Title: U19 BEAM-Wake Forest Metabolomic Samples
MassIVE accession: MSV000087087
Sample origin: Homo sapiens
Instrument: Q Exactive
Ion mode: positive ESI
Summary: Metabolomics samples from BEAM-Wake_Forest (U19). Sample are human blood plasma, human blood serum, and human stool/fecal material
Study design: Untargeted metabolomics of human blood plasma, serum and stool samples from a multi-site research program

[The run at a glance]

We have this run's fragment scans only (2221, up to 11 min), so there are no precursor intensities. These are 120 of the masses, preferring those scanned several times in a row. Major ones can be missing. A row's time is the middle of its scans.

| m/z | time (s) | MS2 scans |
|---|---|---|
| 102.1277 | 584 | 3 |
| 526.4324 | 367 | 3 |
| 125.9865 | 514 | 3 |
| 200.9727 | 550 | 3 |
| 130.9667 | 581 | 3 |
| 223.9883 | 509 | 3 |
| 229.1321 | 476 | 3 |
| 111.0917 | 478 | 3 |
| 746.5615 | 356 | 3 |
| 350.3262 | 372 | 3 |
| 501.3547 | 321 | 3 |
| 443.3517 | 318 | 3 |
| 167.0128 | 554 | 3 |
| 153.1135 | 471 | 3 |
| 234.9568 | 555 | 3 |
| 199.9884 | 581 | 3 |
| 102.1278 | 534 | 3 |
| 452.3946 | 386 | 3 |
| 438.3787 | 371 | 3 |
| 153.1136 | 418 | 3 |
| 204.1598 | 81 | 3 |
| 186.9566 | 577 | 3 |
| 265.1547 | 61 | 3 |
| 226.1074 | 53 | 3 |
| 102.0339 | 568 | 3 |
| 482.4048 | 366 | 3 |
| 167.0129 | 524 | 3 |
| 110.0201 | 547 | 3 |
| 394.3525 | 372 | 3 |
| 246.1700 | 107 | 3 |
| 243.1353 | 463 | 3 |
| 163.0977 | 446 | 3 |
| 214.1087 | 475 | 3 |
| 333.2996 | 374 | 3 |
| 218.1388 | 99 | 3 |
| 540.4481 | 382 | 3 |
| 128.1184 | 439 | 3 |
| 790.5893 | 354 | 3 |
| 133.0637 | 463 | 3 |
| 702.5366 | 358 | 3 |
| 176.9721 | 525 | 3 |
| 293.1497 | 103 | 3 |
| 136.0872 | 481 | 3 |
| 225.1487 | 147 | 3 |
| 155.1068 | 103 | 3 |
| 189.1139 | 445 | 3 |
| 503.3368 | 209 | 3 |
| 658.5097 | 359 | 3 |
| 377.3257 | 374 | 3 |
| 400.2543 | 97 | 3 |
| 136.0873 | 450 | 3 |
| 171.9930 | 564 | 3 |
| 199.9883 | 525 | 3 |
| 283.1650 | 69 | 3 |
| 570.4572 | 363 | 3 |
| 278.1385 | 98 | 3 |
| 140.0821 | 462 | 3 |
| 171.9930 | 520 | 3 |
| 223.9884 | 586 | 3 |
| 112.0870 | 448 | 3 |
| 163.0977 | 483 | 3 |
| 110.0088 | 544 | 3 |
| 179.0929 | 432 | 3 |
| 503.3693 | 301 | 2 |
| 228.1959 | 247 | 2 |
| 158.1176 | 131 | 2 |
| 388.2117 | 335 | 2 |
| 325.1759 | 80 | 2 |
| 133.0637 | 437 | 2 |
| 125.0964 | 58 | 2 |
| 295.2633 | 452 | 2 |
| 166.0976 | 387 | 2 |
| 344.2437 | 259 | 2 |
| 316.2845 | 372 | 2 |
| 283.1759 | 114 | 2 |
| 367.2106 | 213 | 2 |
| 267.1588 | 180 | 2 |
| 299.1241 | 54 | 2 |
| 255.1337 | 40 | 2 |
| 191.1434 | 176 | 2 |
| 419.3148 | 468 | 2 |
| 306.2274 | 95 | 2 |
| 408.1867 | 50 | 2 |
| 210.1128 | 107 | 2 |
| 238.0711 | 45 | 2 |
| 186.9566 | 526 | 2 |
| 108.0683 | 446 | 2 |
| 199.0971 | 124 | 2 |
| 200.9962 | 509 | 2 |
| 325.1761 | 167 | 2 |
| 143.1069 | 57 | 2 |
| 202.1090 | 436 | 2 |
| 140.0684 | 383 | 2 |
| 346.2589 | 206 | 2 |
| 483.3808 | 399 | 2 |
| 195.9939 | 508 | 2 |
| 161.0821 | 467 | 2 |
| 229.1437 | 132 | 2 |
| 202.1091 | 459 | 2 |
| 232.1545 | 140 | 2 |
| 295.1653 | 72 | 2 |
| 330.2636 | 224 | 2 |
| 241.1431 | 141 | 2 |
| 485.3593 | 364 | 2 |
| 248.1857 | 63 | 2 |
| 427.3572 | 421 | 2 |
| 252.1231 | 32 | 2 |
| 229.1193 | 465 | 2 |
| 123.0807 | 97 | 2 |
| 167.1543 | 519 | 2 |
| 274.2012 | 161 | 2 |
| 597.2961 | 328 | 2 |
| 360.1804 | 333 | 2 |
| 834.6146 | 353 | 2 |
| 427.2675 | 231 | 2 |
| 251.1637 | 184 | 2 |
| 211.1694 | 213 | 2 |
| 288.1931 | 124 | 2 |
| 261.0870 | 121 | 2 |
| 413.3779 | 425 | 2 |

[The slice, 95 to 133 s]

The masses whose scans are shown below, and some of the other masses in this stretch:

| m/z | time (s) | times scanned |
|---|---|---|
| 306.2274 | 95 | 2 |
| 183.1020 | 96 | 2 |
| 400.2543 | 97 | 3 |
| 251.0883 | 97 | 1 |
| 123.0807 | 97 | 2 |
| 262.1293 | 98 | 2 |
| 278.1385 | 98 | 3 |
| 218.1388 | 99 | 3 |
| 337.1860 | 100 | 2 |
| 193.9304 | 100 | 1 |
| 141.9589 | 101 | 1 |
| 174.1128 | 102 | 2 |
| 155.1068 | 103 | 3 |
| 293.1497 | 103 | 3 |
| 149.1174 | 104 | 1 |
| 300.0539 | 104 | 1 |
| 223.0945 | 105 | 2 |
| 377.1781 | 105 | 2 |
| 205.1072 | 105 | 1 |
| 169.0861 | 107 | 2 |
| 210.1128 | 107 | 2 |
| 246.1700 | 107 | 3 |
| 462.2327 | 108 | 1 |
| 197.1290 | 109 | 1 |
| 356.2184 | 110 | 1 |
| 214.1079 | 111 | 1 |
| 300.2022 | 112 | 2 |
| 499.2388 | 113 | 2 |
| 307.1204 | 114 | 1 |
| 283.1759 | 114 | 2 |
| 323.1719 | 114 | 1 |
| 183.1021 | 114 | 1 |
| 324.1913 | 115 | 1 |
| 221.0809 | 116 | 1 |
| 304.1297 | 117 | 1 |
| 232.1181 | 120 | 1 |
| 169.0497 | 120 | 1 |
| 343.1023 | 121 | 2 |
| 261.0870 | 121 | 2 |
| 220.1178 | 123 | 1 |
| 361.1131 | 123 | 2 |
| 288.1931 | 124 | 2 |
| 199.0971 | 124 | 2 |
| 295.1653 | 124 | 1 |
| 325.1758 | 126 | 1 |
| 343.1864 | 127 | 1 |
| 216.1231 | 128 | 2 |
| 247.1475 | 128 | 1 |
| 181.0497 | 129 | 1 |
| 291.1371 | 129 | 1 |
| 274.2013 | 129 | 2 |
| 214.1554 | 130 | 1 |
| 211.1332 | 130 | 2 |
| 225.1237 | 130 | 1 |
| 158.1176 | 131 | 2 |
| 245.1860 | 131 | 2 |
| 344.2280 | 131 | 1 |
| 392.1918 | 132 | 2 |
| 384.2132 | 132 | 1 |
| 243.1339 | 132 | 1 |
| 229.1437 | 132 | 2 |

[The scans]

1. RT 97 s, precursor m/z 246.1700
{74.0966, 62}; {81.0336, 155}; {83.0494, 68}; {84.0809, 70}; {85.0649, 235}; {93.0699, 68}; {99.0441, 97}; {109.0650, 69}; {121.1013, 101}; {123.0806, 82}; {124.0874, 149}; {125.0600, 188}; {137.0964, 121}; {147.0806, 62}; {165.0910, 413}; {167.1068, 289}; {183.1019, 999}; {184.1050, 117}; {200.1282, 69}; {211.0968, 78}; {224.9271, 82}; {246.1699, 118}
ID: Likely formula C12H20O4 ([M+NH4]+, ion C12H24NO4+).
Assigned peaks:
246.1699 precursor
200.1282 C10H18NO3+ (loss of C2H6O)
183.1019 C10H15O3+
167.1068 C10H15O2+
165.0910 C10H13O2+
147.0806 C10H11O+
137.0964 C9H13O+
125.0600 C7H9O2+
123.0806 C8H11O+
121.1013 C9H13+
109.0650 C7H9O+
99.0441 C5H7O2+ (loss of C7H17NO2)
93.0699 C7H9+
85.0649 C5H9O+ (loss of C7H15NO3)
83.0494 C5H7O+ (loss of C7H17NO3)
81.0336 C5H5O+

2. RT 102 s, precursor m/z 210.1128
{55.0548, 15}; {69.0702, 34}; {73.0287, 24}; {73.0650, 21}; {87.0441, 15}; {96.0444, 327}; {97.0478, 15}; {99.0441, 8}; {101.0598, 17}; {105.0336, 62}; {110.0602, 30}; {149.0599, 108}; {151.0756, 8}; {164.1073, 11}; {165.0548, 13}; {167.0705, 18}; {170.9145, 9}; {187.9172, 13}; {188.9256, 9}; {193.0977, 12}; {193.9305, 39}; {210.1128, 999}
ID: Ion formula C11H16NO3+; adduct and structure open.
Assigned peaks:
210.1128 precursor
167.0705 C9H11O3+ (loss of C2H5N)
165.0548 C9H9O3+ (loss of C2H7N)
149.0599 C9H9O2+ (loss of C2H7NO)
110.0602 C6H8NO+ (loss of C5H8O2)
105.0336 C7H5O+ (loss of C4H11NO2)
101.0598 C5H9O2+ (loss of C6H7NO)
96.0444 C5H6NO+ (loss of C6H10O2)
87.0441 C4H7O2+ (loss of C7H9NO)
73.0650 C4H9O+ (loss of C7H7NO2)
73.0287 C3H5O2+ (loss of C8H11NO)
69.0702 C5H9+ (loss of C6H7NO3)
55.0548 C4H7+ (loss of C7H9NO3)

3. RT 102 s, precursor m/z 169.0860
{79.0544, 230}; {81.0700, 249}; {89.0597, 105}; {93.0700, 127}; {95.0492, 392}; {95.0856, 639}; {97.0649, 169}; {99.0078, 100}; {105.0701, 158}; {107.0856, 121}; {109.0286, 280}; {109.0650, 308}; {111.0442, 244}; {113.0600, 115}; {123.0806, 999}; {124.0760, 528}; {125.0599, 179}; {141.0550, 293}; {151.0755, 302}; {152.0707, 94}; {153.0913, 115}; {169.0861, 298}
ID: Ion formula C9H13O3+; adduct and structure open.
Assigned peaks:
169.0861 precursor
151.0755 C9H11O2+ (loss of H2O)
141.0550 C7H9O3+ (loss of C2H4)
125.0599 C7H9O2+ (loss of C2H4O)
123.0806 C8H11O+ (loss of CH2O2)
113.0600 C6H9O2+ (loss of C3H4O)
111.0442 C6H7O2+ (loss of C3H6O)
109.0650 C7H9O+ (loss of C2H4O2)
109.0286 C6H5O2+ (loss of C3H8O)
107.0856 C8H11+ (loss of CH2O3)
105.0701 C8H9+ (loss of CH2O2 + H2O)
99.0078 C4H3O3+ (loss of C5H10)
97.0649 C6H9O+ (loss of C3H4O2)
95.0856 C7H11+ (loss of C2H2O3)
95.0492 C6H7O+ (loss of C3H6O2)
93.0700 C7H9+ (loss of C2H4O3)
89.0597 C4H9O2+ (loss of C5H4O)
81.0700 C6H9+ (loss of C3H4O3)
79.0544 C6H7+ (loss of C3H6O3)

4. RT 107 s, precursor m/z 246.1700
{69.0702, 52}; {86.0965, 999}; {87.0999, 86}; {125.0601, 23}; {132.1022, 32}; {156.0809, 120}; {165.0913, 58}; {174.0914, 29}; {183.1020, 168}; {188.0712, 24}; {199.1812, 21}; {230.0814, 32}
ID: Ion formula C12H24NO4+; adduct and structure open. Likely class: Carboxylic acids and derivatives.
Assigned peaks:
183.1020 C10H15O3+
165.0913 C10H13O2+
86.0965 C5H12N+ (loss of C7H12O4)
69.0702 C5H9+ (loss of C7H15NO4)

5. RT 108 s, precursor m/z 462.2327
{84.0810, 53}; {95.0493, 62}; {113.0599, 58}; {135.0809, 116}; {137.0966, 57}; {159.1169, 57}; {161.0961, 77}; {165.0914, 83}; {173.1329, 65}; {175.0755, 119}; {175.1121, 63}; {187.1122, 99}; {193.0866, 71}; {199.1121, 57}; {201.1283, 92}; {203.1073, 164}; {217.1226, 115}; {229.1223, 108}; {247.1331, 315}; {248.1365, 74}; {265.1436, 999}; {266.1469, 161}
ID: Likely formula C21H32O10 ([M+NH4]+, ion C21H36NO10+). Likely class: Prenol lipids.
Chance of each structure for C21H32O10 [M+NH4]+:
dihydrophaseic acid 4-O-glucoside, CC(C=CC1(O)C2(C)COC1(C)CC(OC1OC(CO)C(O)C(O)C1O)C2)=CC(=O)O, p=0.28
CC1C2(OC3OC(CO)C(O)C(O)C3O)CC34CC(=O)OC3(CC(O)C4C)C1(C)CO2, p=0.05
something else, p=0.67
Assigned peaks:
265.1436 C15H21O4+ (loss of C6H15NO6)
247.1331 C15H19O3+
229.1223 C15H17O2+
217.1226 C14H17O2+
203.1073 C13H15O2+
201.1283 C14H17O+
199.1121 C14H15O+
193.0866 C11H13O3+
187.1122 C13H15O+
175.1121 C12H15O+
175.0755 C11H11O2+
173.1329 C13H17+
165.0914 C10H13O2+
161.0961 C11H13O+
159.1169 C12H15+
137.0966 C9H13O+
135.0809 C9H11O+
113.0599 C6H9O2+
95.0493 C6H7O+

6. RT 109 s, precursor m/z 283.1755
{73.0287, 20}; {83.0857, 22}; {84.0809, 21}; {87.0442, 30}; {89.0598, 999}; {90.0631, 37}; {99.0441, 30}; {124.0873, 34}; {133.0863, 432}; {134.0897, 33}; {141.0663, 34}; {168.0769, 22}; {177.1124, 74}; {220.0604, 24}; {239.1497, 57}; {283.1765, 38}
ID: C12H26O7, [M+H]+: Hexaethylene glycol or an isomer (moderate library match). C(COCCOCCO)OCCOCCOCCO. (Organooxygen compounds).
Assigned peaks:
283.1765 precursor
239.1497 C10H23O6+ (loss of C2H4O)
177.1124 C8H17O4+ (loss of C4H10O3)
133.0863 C6H13O3+ (loss of C6H14O4)
89.0598 C4H9O2+ (loss of C8H18O5)
87.0442 C4H7O2+

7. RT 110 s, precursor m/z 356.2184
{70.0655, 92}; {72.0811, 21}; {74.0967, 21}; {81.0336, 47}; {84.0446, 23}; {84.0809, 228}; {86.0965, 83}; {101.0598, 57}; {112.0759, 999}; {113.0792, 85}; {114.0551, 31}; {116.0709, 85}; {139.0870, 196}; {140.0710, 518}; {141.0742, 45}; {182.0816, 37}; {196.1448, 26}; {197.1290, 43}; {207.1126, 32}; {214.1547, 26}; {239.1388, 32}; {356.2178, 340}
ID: Likely formula C17H29N3O5 ([M+H]+, ion C17H30N3O5+).
Assigned peaks:
356.2178 precursor
197.1290 C10H17N2O2+ (loss of C7H13NO3)
140.0710 C7H10NO2+
139.0870 C7H11N2O+
116.0709 C5H10NO2+
112.0759 C6H10NO+
101.0598 C5H9O2+
86.0965 C5H12N+
84.0809 C5H10N+
81.0336 C5H5O+
70.0655 C4H8N+

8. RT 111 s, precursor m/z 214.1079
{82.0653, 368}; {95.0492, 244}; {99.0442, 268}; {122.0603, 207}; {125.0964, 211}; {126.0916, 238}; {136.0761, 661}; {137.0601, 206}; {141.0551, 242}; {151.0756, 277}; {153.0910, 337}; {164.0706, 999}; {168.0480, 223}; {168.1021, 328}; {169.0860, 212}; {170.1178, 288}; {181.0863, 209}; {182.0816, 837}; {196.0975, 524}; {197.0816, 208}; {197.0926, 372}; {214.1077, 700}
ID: Ion formula C10H16NO4+; adduct and structure open.
Assigned peaks:
214.1077 precursor
197.0816 C10H13O4+ (loss of NH3)
196.0975 C10H14NO3+ (loss of H2O)
182.0816 C9H12NO3+ (loss of CH4O)
170.1178 C9H16NO2+ (loss of CO2)
169.0860 C9H13O3+ (loss of CH3NO)
168.1021 C9H14NO2+ (loss of CH2O2)
164.0706 C9H10NO2+
153.0910 C9H13O2+ (loss of CH3NO2)
151.0756 C9H11O2+ (loss of CH5NO2)
141.0551 C7H9O3+ (loss of C3H7NO)
137.0601 C8H9O2+ (loss of C2H7NO2)
136.0761 C8H10NO+ (loss of C2H6O3)
126.0916 C7H12NO+ (loss of C3H4O3)
125.0964 C8H13O+ (loss of C2H3NO3)
122.0603 C7H8NO+ (loss of C3H8O3)
99.0442 C5H7O2+ (loss of C5H9NO2)
95.0492 C6H7O+ (loss of C4H9NO3)
82.0653 C5H8N+ (loss of C5H8O4)

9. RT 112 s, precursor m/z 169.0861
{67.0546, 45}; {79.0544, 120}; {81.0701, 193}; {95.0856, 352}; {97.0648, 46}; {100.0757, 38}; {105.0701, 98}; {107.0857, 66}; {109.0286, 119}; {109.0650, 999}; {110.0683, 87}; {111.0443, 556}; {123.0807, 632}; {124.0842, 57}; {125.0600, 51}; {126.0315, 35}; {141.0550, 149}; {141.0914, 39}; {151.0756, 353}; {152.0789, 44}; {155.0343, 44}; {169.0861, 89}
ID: Ion formula C9H13O3+; adduct and structure open.
Assigned peaks:
169.0861 precursor
151.0756 C9H11O2+ (loss of H2O)
141.0550 C7H9O3+ (loss of C2H4)
125.0600 C7H9O2+ (loss of C2H4O)
123.0807 C8H11O+ (loss of CH2O2)
111.0443 C6H7O2+ (loss of C3H6O)
109.0650 C7H9O+ (loss of C2H4O2)
109.0286 C6H5O2+ (loss of C3H8O)
107.0857 C8H11+ (loss of CH2O3)
105.0701 C8H9+ (loss of CH2O2 + H2O)
97.0648 C6H9O+ (loss of C3H4O2)
95.0856 C7H11+ (loss of C2H2O3)
81.0701 C6H9+ (loss of C3H4O3)
79.0544 C6H7+ (loss of C3H6O3)
67.0546 C5H7+ (loss of C4H6O3)

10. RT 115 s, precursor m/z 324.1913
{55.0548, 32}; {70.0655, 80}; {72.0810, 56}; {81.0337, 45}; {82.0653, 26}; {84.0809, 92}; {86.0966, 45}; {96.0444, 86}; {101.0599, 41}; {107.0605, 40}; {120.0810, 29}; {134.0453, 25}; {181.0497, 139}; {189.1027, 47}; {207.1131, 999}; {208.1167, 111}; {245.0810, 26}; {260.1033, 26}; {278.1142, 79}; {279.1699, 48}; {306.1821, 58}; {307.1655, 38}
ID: Tentative composition C16H26N3O4+.
Assigned peaks:
306.1821 C16H24N3O3+ (loss of H2O)
279.1699 C15H23N2O3+ (loss of CH3NO)
207.1131 C11H15N2O2+ (loss of C5H11NO2)
189.1027 C11H13N2O+ (loss of C5H13NO3)
181.0497 C9H9O4+ (loss of C7H17N3)
107.0605 C6H7N2+
101.0599 C5H9O2+
96.0444 C5H6NO+
86.0966 C5H12N+
84.0809 C5H10N+
81.0337 C5H5O+
72.0810 C4H10N+
70.0655 C4H8N+

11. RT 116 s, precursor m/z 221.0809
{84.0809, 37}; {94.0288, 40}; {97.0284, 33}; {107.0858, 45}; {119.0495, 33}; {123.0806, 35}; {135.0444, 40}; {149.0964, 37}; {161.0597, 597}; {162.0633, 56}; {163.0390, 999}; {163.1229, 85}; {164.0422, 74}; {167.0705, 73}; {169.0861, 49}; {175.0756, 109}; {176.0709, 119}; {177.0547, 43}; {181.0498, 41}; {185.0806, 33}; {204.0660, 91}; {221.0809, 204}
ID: Ion formula C12H13O4+; adduct and structure open.
Assigned peaks:
221.0809 precursor
181.0498 C9H9O4+ (loss of C3H4)
177.0547 C10H9O3+ (loss of C2H4O)
175.0756 C11H11O2+ (loss of CH2O2)
167.0705 C9H11O3+ (loss of C3H2O)
163.0390 C9H7O3+ (loss of C3H6O)
161.0597 C10H9O2+ (loss of C2H4O2)
135.0444 C8H7O2+ (loss of C4H6O2)
107.0858 C8H11+ (loss of C4H2O4)

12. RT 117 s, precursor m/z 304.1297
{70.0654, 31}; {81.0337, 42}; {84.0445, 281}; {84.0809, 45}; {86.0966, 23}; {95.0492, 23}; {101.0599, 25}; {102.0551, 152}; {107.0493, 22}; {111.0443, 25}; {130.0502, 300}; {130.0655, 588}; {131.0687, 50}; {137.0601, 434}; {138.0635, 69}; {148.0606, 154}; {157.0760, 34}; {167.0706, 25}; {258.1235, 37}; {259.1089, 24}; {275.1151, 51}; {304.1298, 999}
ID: Likely formula C15H17N3O4 ([M+H]+, ion C15H18N3O4+). Likely class: Carboxylic acids and derivatives.
Chance of each structure for C15H17N3O4 [M+H]+:
indol-3-ylacetylglutamine, NC(=O)CCC(NC(=O)Cc1c[nH]c2ccccc12)C(=O)O, p=0.38
NC(=O)CCC(NC(=O)Cc1cc2ccccc2[nH]1)C(=O)O, p=0.06
something else, p=0.56
Assigned peaks:
304.1298 precursor
259.1089 C14H15N2O3+ (loss of CH3NO)
258.1235 C14H16N3O2+ (loss of CH2O2)
167.0706 C9H11O3+ (loss of C6H7N3O)
157.0760 C10H9N2+ (loss of C5H9NO4)
148.0606 C5H10NO4+ (loss of C10H8N2)
137.0601 C8H9O2+ (loss of C7H9N3O2)
130.0655 C9H8N+ (loss of C6H10N2O4)
130.0502 C5H8NO3+ (loss of C10H10N2O)
111.0443 C6H7O2+ (loss of C9H11N3O2)
102.0551 C4H8NO2+
101.0599 C5H9O2+
84.0809 C5H10N+
84.0445 C4H6NO+
81.0337 C5H5O+
70.0654 C4H8N+

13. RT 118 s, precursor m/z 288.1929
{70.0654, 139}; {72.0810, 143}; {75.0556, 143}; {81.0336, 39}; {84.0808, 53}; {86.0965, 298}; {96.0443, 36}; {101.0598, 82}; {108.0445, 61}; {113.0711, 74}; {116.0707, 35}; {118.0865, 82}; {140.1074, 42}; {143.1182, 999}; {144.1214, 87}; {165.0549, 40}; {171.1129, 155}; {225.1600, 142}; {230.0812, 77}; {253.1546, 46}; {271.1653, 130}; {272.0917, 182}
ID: Likely formula C13H25N3O4 ([M+H]+, ion C13H26N3O4+).
Chance of each structure for C13H25N3O4 [M+H]+:
Gly-Ile-Val, CCC(C)C(NC(=O)CN)C(=O)NC(C(=O)O)C(C)C, p=0.10
something else, p=0.90
Assigned peaks:
271.1653 C13H23N2O4+ (loss of NH3)
253.1546 C13H21N2O3+ (loss of H2O + NH3)
225.1600 C12H21N2O2+ (loss of CH5NO2)
171.1129 C8H15N2O2+ (loss of C5H11NO2)
143.1182 C7H15N2O+ (loss of C6H11NO3)
140.1074 C8H14NO+ (loss of C5H12N2O3)
118.0865 C5H12NO2+ (loss of C8H14N2O2)
113.0711 C5H9N2O+ (loss of C8H17NO3)
108.0445 C6H6NO+
101.0598 C5H9O2+ (loss of C8H17N3O2)
86.0965 C5H12N+
84.0808 C5H10N+
75.0556 C2H7N2O+
72.0810 C4H10N+
70.0654 C4H8N+

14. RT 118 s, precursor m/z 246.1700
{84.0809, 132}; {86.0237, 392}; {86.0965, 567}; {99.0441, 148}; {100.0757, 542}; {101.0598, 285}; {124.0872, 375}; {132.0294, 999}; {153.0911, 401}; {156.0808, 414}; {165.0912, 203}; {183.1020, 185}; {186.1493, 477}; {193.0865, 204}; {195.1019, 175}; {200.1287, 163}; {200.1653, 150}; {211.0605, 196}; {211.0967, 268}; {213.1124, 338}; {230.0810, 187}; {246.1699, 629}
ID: Ion formula C12H24NO4+; adduct and structure open.
Assigned peaks:
246.1699 precursor
200.1653 C11H22NO2+ (loss of CH2O2)
200.1287 C10H18NO3+ (loss of C2H6O)
186.1493 C10H20NO2+ (loss of C2H4O2)
183.1020 C10H15O3+
165.0912 C10H13O2+
153.0911 C9H13O2+
132.0294 C4H6NO4+ (loss of C8H18)
101.0598 C5H9O2+ (loss of C7H15NO2)
100.0757 C5H10NO+ (loss of C7H14O3)
99.0441 C5H7O2+ (loss of C7H17NO2)
86.0965 C5H12N+ (loss of C7H12O4)
86.0237 C3H4NO2+ (loss of C9H20O2)
84.0809 C5H10N+ (loss of C7H14O4)

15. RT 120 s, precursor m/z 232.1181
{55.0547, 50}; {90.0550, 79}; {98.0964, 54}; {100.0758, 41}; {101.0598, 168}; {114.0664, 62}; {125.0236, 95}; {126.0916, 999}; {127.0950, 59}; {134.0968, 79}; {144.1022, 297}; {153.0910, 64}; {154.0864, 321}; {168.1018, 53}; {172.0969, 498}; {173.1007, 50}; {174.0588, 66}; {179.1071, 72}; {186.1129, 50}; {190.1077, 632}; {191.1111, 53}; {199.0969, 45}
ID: Ion formula C10H18NO5+; adduct and structure open. Likely class: Carboxylic acids and derivatives.
Assigned peaks:
190.1077 C8H16NO4+ (loss of C2H2O)
186.1129 C9H16NO3+ (loss of CH2O2)
172.0969 C8H14NO3+ (loss of C2H4O2)
168.1018 C9H14NO2+ (loss of CH2O2 + H2O)
154.0864 C8H12NO2+ (loss of C2H6O3)
153.0910 C9H13O2+ (loss of CH5NO3)
144.1022 C7H14NO2+ (loss of C3H4O3)
134.0968 C9H12N+
126.0916 C7H12NO+ (loss of C3H6O4)
125.0236 C6H5O3+
101.0598 C5H9O2+ (loss of C5H9NO3)
100.0758 C5H10NO+ (loss of C5H8O4)
98.0964 C6H12N+ (loss of C4H6O5)
90.0550 C3H8NO2+ (loss of C7H10O3)
55.0547 C4H7+ (loss of C6H11NO5)

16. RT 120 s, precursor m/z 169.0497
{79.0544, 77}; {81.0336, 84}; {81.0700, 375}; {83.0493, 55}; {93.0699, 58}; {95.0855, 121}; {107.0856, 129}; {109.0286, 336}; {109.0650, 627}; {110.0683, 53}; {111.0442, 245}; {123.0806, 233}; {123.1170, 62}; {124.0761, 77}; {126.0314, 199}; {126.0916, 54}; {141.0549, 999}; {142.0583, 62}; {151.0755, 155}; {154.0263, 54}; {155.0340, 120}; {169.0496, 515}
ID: Likely formula C8H8O4 ([M+H]+, ion C8H9O4+).
Chance of each structure for C8H8O4 [M+H]+:
2,6-Dimethoxyquinone, COC1=CC(=O)C=C(OC)C1=O, p=0.18
2,5-Dimethoxy-1,4-benzoquinone, COC1=CC(=O)C(OC)=CC1=O, p=0.14
4,5-dimethoxycyclohexa-3,5-diene-1,2-dione, COC1=CC(=O)C(=O)C=C1OC, p=0.05
3,5-dimethoxycyclohexa-3,5-diene-1,2-dione, COC1=CC(=O)C(=O)C(OC)=C1, p=0.04
something else, p=0.59
Assigned peaks:
169.0496 precursor
155.0340 C7H7O4+ (loss of CH2)
141.0549 C7H9O3+ (loss of CO)
126.0314 C6H6O3+•
111.0442 C6H7O2+ (loss of C2H2O2)
109.0286 C6H5O2+ (loss of C2H4O2)
83.0493 C5H7O+ (loss of C3H2O3)
81.0700 C6H9+ (loss of C2O4)
81.0336 C5H5O+ (loss of C3H4O3)
79.0544 C6H7+ (loss of C2H2O4)

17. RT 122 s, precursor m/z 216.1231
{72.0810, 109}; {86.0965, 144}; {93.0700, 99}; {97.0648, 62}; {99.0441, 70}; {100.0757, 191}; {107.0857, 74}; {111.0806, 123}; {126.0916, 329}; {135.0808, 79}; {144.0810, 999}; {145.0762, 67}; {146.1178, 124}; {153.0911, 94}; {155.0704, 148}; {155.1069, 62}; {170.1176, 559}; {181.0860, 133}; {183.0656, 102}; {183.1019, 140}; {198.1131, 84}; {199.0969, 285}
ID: Ion formula C10H18NO4+; adduct and structure open.
Assigned peaks:
199.0969 C10H15O4+ (loss of NH3)
198.1131 C10H16NO3+ (loss of H2O)
181.0860 C10H13O3+ (loss of H2O + NH3)
170.1176 C9H16NO2+ (loss of CH2O2)
155.1069 C9H15O2+ (loss of CH3NO2)
155.0704 C8H11O3+ (loss of C2H7NO)
153.0911 C9H13O2+ (loss of CH5NO2)
146.1178 C7H16NO2+ (loss of C3H2O2)
144.0810 C10H10N+
135.0808 C9H11O+
126.0916 C7H12NO+ (loss of C3H6O3)
111.0806 C7H11O+ (loss of C3H7NO3)
107.0857 C8H11+ (loss of C2H7NO4)
100.0757 C5H10NO+ (loss of C5H8O3)
99.0441 C5H7O2+ (loss of C5H11NO2)
97.0648 C6H9O+ (loss of C4H9NO3)
93.0700 C7H9+ (loss of C3H9NO4)
86.0965 C5H12N+ (loss of C5H6O4)
72.0810 C4H10N+ (loss of C6H8O4)

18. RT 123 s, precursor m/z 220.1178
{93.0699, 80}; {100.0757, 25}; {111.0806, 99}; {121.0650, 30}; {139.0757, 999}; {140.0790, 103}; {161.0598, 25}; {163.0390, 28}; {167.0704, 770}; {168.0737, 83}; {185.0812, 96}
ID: Likely formula C9H14O5 ([M+NH4]+, ion C9H18NO5+).
Chance of each structure for C9H14O5 [M+NH4]+:
4-oxononanedioic acid, O=C(O)CCCCC(=O)CCC(=O)O, p=0.05
5-oxononanedioic acid, O=C(O)CCCC(=O)CCCC(=O)O, p=0.05
something else, p=0.90
Assigned peaks:
185.0812 C9H13O4+ (loss of H2O + NH3)
167.0704 C9H11O3+ (loss of 2 H2O + NH3)
139.0757 C8H11O2+
111.0806 C7H11O+ (loss of C2H7NO4)
93.0699 C7H9+

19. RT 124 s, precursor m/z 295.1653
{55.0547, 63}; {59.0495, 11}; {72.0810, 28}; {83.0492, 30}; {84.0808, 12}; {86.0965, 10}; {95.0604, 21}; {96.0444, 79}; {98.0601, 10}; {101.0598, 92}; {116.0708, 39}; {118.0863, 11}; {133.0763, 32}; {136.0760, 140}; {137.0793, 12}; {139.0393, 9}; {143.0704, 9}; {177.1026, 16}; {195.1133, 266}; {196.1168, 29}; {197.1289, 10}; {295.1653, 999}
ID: Ion formula C15H23N2O4+; adduct and structure open.
Assigned peaks:
295.1653 precursor
195.1133 C10H15N2O2+ (loss of C5H8O2)
177.1026 C10H13N2O+ (loss of C5H10O3)
136.0760 C8H10NO+ (loss of C7H13NO3)
133.0763 C8H9N2+ (loss of C7H14O4)
118.0863 C5H12NO2+ (loss of C10H11NO2)
116.0708 C5H10NO2+ (loss of C10H13NO2)
101.0598 C5H9O2+ (loss of C10H14N2O2)
96.0444 C5H6NO+ (loss of C10H17NO3)
95.0604 C5H7N2+
84.0808 C5H10N+
83.0492 C5H7O+
72.0810 C4H10N+
59.0495 C3H7O+
55.0547 C4H7+

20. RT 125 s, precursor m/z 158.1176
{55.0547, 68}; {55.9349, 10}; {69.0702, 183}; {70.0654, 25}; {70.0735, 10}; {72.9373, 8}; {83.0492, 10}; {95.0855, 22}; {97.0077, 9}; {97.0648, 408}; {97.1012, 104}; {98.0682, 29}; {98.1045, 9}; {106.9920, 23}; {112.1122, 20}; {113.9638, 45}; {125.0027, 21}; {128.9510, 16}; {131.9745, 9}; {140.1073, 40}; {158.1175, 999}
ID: Ion formula C8H16NO2+; adduct and structure open.
Assigned peaks:
158.1175 precursor
140.1073 C8H14NO+ (loss of H2O)
112.1122 C7H14N+ (loss of CH2O2)
97.1012 C7H13+ (loss of CH3NO2)
97.0648 C6H9O+ (loss of C2H7NO)
95.0855 C7H11+ (loss of CH5NO2)
70.0654 C4H8N+ (loss of C4H8O2)
69.0702 C5H9+ (loss of C3H7NO2)
55.0547 C4H7+ (loss of C4H9NO2)

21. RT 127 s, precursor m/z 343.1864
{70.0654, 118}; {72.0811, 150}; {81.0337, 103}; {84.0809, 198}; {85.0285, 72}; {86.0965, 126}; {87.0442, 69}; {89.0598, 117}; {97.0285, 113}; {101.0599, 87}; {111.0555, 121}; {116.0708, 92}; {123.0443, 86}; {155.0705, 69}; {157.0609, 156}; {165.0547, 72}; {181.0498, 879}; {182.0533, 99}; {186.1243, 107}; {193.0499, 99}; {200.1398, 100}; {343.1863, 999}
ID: Tentative composition C16H27N2O6+.
Assigned peaks:
343.1863 precursor
181.0498 C9H9O4+ (loss of C7H18N2O2)
165.0547 C9H9O3+ (loss of C7H18N2O3)
157.0609 C6H9N2O3+ (loss of C10H18O3)
155.0705 C8H11O3+ (loss of C8H16N2O3)
123.0443 C7H7O2+
116.0708 C5H10NO2+
111.0555 C5H7N2O+
101.0599 C5H9O2+
97.0285 C5H5O2+
89.0598 C4H9O2+
87.0442 C4H7O2+
86.0965 C5H12N+
85.0285 C4H5O2+
84.0809 C5H10N+
81.0337 C5H5O+
72.0811 C4H10N+
70.0654 C4H8N+

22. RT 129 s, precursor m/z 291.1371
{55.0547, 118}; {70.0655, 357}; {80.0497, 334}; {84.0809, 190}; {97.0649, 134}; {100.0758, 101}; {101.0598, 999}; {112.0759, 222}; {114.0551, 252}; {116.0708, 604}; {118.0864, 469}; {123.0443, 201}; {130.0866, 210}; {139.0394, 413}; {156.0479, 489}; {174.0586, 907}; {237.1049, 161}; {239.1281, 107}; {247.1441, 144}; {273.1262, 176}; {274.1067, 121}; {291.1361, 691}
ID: Level 4: C12H22N2O4S | [M+H]+.
Assigned peaks:
291.1361 precursor
273.1262 C12H21N2O3S+ (loss of H2O)
237.1049 C12H17N2OS+ (loss of 3 H2O)
174.0586 C7H12NO2S+ (loss of C5H11NO2)
156.0479 C7H10NOS+ (loss of C5H13NO3)
139.0394 C7H7O3+
130.0866 C6H12NO2+ (loss of C6H11NO2S)
123.0443 C7H7O2+
118.0864 C5H12NO2+ (loss of C7H11NO2S)
116.0708 C5H10NO2+ (loss of C7H13NO2S)
114.0551 C5H8NO2+ (loss of C7H15NO2S)
112.0759 C6H10NO+ (loss of C6H13NO3S)
101.0598 C5H9O2+ (loss of C7H14N2O2S)
100.0758 C5H10NO+ (loss of C7H13NO3S)
97.0649 C6H9O+ (loss of C6H14N2O3S)
84.0809 C5H10N+
80.0497 C5H6N+
70.0655 C4H8N+
55.0547 C4H7+

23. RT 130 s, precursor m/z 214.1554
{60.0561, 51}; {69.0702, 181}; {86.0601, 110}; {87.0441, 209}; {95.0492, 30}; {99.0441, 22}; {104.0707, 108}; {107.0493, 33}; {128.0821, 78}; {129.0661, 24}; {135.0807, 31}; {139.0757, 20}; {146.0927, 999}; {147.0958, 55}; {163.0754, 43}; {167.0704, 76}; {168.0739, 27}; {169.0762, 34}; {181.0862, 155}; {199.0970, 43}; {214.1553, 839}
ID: Likely formula C10H19N3O2 ([M+H]+, ion C10H20N3O2+).
Chance of each structure for C10H19N3O2 [M+H]+:
CC(C)=CCNC(N)=NCCCC(=O)O, p=0.21
N-(3-carboxypropyl)-N-(3-methyl-2-butenyl) guanidine, CC(C)=CCN(CCCC(=O)O)C(=N)N, p=0.10
CC(C)=CCOC(=O)CCCN=C(N)N (in silico), p=0.06
something else, p=0.63
Assigned peaks:
214.1553 precursor
146.0927 C5H12N3O2+ (loss of C5H8)
128.0821 C5H10N3O+ (loss of C5H10O)
104.0707 C4H10NO2+ (loss of C6H10N2)
87.0441 C4H7O2+ (loss of C6H13N3)
86.0601 C4H8NO+ (loss of C6H12N2O)
69.0702 C5H9+ (loss of C5H11N3O2)

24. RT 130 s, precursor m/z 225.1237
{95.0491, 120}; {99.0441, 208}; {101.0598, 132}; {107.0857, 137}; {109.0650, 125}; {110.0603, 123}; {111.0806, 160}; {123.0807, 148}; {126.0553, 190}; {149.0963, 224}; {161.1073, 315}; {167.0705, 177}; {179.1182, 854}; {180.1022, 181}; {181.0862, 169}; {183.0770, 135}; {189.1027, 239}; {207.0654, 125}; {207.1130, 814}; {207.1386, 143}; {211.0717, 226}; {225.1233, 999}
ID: Likely formula C11H16N2O3 ([M+H]+, ion C11H17N2O3+).
Assigned peaks:
225.1233 precursor
207.1130 C11H15N2O2+ (loss of H2O)
189.1027 C11H13N2O+ (loss of 2 H2O)
183.0770 C8H11N2O3+ (loss of C3H6)
181.0862 C10H13O3+ (loss of CH4N2)
180.1022 C10H14NO2+ (loss of CH3NO)
179.1182 C10H15N2O+ (loss of CH2O2)
167.0705 C9H11O3+ (loss of C2H6N2)
161.1073 C10H13N2+ (loss of CH2O2 + H2O)
149.0963 C10H13O+ (loss of CH4N2O2)
126.0553 C6H8NO2+ (loss of C5H9NO)
123.0807 C8H11O+ (loss of C3H6N2O2)
111.0806 C7H11O+ (loss of C4H6N2O2)
110.0603 C6H8NO+ (loss of C5H9NO2)
109.0650 C7H9O+ (loss of C4H8N2O2)
107.0857 C8H11+ (loss of C3H6N2O3)
101.0598 C5H9O2+ (loss of C6H8N2O)
99.0441 C5H7O2+ (loss of C6H10N2O)
95.0491 C6H7O+ (loss of C5H10N2O2)

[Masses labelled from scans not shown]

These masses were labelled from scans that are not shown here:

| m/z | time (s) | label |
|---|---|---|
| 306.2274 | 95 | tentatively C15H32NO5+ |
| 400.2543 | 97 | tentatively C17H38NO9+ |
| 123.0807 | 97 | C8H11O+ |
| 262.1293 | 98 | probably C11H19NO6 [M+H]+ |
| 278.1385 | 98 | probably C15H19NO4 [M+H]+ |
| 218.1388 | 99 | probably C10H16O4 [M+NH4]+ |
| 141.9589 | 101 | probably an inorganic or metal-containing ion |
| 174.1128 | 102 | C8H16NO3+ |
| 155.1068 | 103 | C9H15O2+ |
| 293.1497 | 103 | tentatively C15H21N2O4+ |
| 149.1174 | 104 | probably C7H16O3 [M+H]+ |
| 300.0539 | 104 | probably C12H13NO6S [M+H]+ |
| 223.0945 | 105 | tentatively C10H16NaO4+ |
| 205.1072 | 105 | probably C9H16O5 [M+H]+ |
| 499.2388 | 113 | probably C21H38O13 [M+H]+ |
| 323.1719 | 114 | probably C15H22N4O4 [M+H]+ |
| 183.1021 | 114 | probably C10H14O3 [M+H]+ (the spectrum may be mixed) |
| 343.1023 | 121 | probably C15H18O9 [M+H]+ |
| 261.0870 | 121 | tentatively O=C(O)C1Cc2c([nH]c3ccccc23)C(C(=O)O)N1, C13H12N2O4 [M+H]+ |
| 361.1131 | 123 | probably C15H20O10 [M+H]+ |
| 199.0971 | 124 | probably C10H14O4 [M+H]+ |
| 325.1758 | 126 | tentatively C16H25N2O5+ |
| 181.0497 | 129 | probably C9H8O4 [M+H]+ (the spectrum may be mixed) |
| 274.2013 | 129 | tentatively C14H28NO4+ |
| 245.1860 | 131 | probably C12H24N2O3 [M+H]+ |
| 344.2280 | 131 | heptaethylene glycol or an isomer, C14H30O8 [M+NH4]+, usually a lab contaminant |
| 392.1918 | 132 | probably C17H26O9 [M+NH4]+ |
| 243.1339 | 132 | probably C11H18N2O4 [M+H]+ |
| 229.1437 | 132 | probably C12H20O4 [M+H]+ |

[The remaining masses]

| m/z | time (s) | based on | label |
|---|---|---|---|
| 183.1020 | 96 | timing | probably [M+H-H2O]+ of the molecule that gives 218.1388 (C10H16O4) |
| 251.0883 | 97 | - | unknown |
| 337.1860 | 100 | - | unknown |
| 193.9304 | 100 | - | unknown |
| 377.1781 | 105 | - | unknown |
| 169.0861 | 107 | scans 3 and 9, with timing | probably [M+H-2H2O]+ of the molecule that gives 205.1072 (C9H16O5) |
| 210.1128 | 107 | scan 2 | C11H16NO3+ |
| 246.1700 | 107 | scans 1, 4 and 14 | probably C12H20O4 [M+NH4]+ |
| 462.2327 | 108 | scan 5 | probably C21H32O10 [M+NH4]+ |
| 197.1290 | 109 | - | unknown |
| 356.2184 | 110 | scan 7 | probably C17H29N3O5 [M+H]+ |
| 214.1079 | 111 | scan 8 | C10H16NO4+ |
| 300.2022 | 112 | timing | probably [M+NH4]+ of the molecule that gives 283.1759 (tentatively Hexaethylene glycol or an isomer), usually a lab contaminant |
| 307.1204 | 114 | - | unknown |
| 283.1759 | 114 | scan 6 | tentatively Hexaethylene glycol or an isomer, C12H26O7 [M+H]+, usually a lab contaminant |
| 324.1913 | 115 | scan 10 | tentatively C16H26N3O4+ |
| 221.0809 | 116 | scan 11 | C12H13O4+ |
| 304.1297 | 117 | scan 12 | probably C15H17N3O4 [M+H]+ |
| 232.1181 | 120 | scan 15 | C10H18NO5+ |
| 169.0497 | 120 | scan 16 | probably C8H8O4 [M+H]+ |
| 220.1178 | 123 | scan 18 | probably C9H14O5 [M+NH4]+ |
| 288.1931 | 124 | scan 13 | probably C13H25N3O4 [M+H]+ |
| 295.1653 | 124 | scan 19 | C15H23N2O4+ |
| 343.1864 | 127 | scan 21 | tentatively C16H27N2O6+ |
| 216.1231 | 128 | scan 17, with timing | probably [M+NH4]+ of the molecule that gives 199.0971 (C10H14O4) |
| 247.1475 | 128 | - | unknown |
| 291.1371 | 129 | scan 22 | probably C12H22N2O4S [M+H]+ |
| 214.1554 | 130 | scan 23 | probably C10H19N3O2 [M+H]+ |
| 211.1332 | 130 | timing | probably [M+H-H2O]+ of the molecule that gives 229.1437 (C12H20O4) |
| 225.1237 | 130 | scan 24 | probably C11H16N2O3 [M+H]+ |
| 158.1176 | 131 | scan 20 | C8H16NO2+ |
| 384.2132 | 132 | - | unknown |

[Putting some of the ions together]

- At 99 s, 2 masses probably come from one molecule, C10H16O4: 218.1388 [M+NH4]+ and 183.1020 [M+H-H2O]+.
- At 105 s, 2 masses probably come from one molecule, C9H16O5: 205.1072 [M+H]+ and 169.0861 [M+H-2H2O]+.
- At 114 s, 2 masses probably come from one molecule, tentatively Hexaethylene glycol or an isomer (C12H26O7), usually a lab contaminant: 283.1759 [M+H]+ and 300.2022 [M+NH4]+.
- At 124 s, 2 masses probably come from one molecule, C10H14O4: 199.0971 [M+H]+ and 216.1231 [M+NH4]+.
- At 132 s, 2 masses probably come from one molecule, C12H20O4: 229.1437 [M+H]+ and 211.1332 [M+H-H2O]+.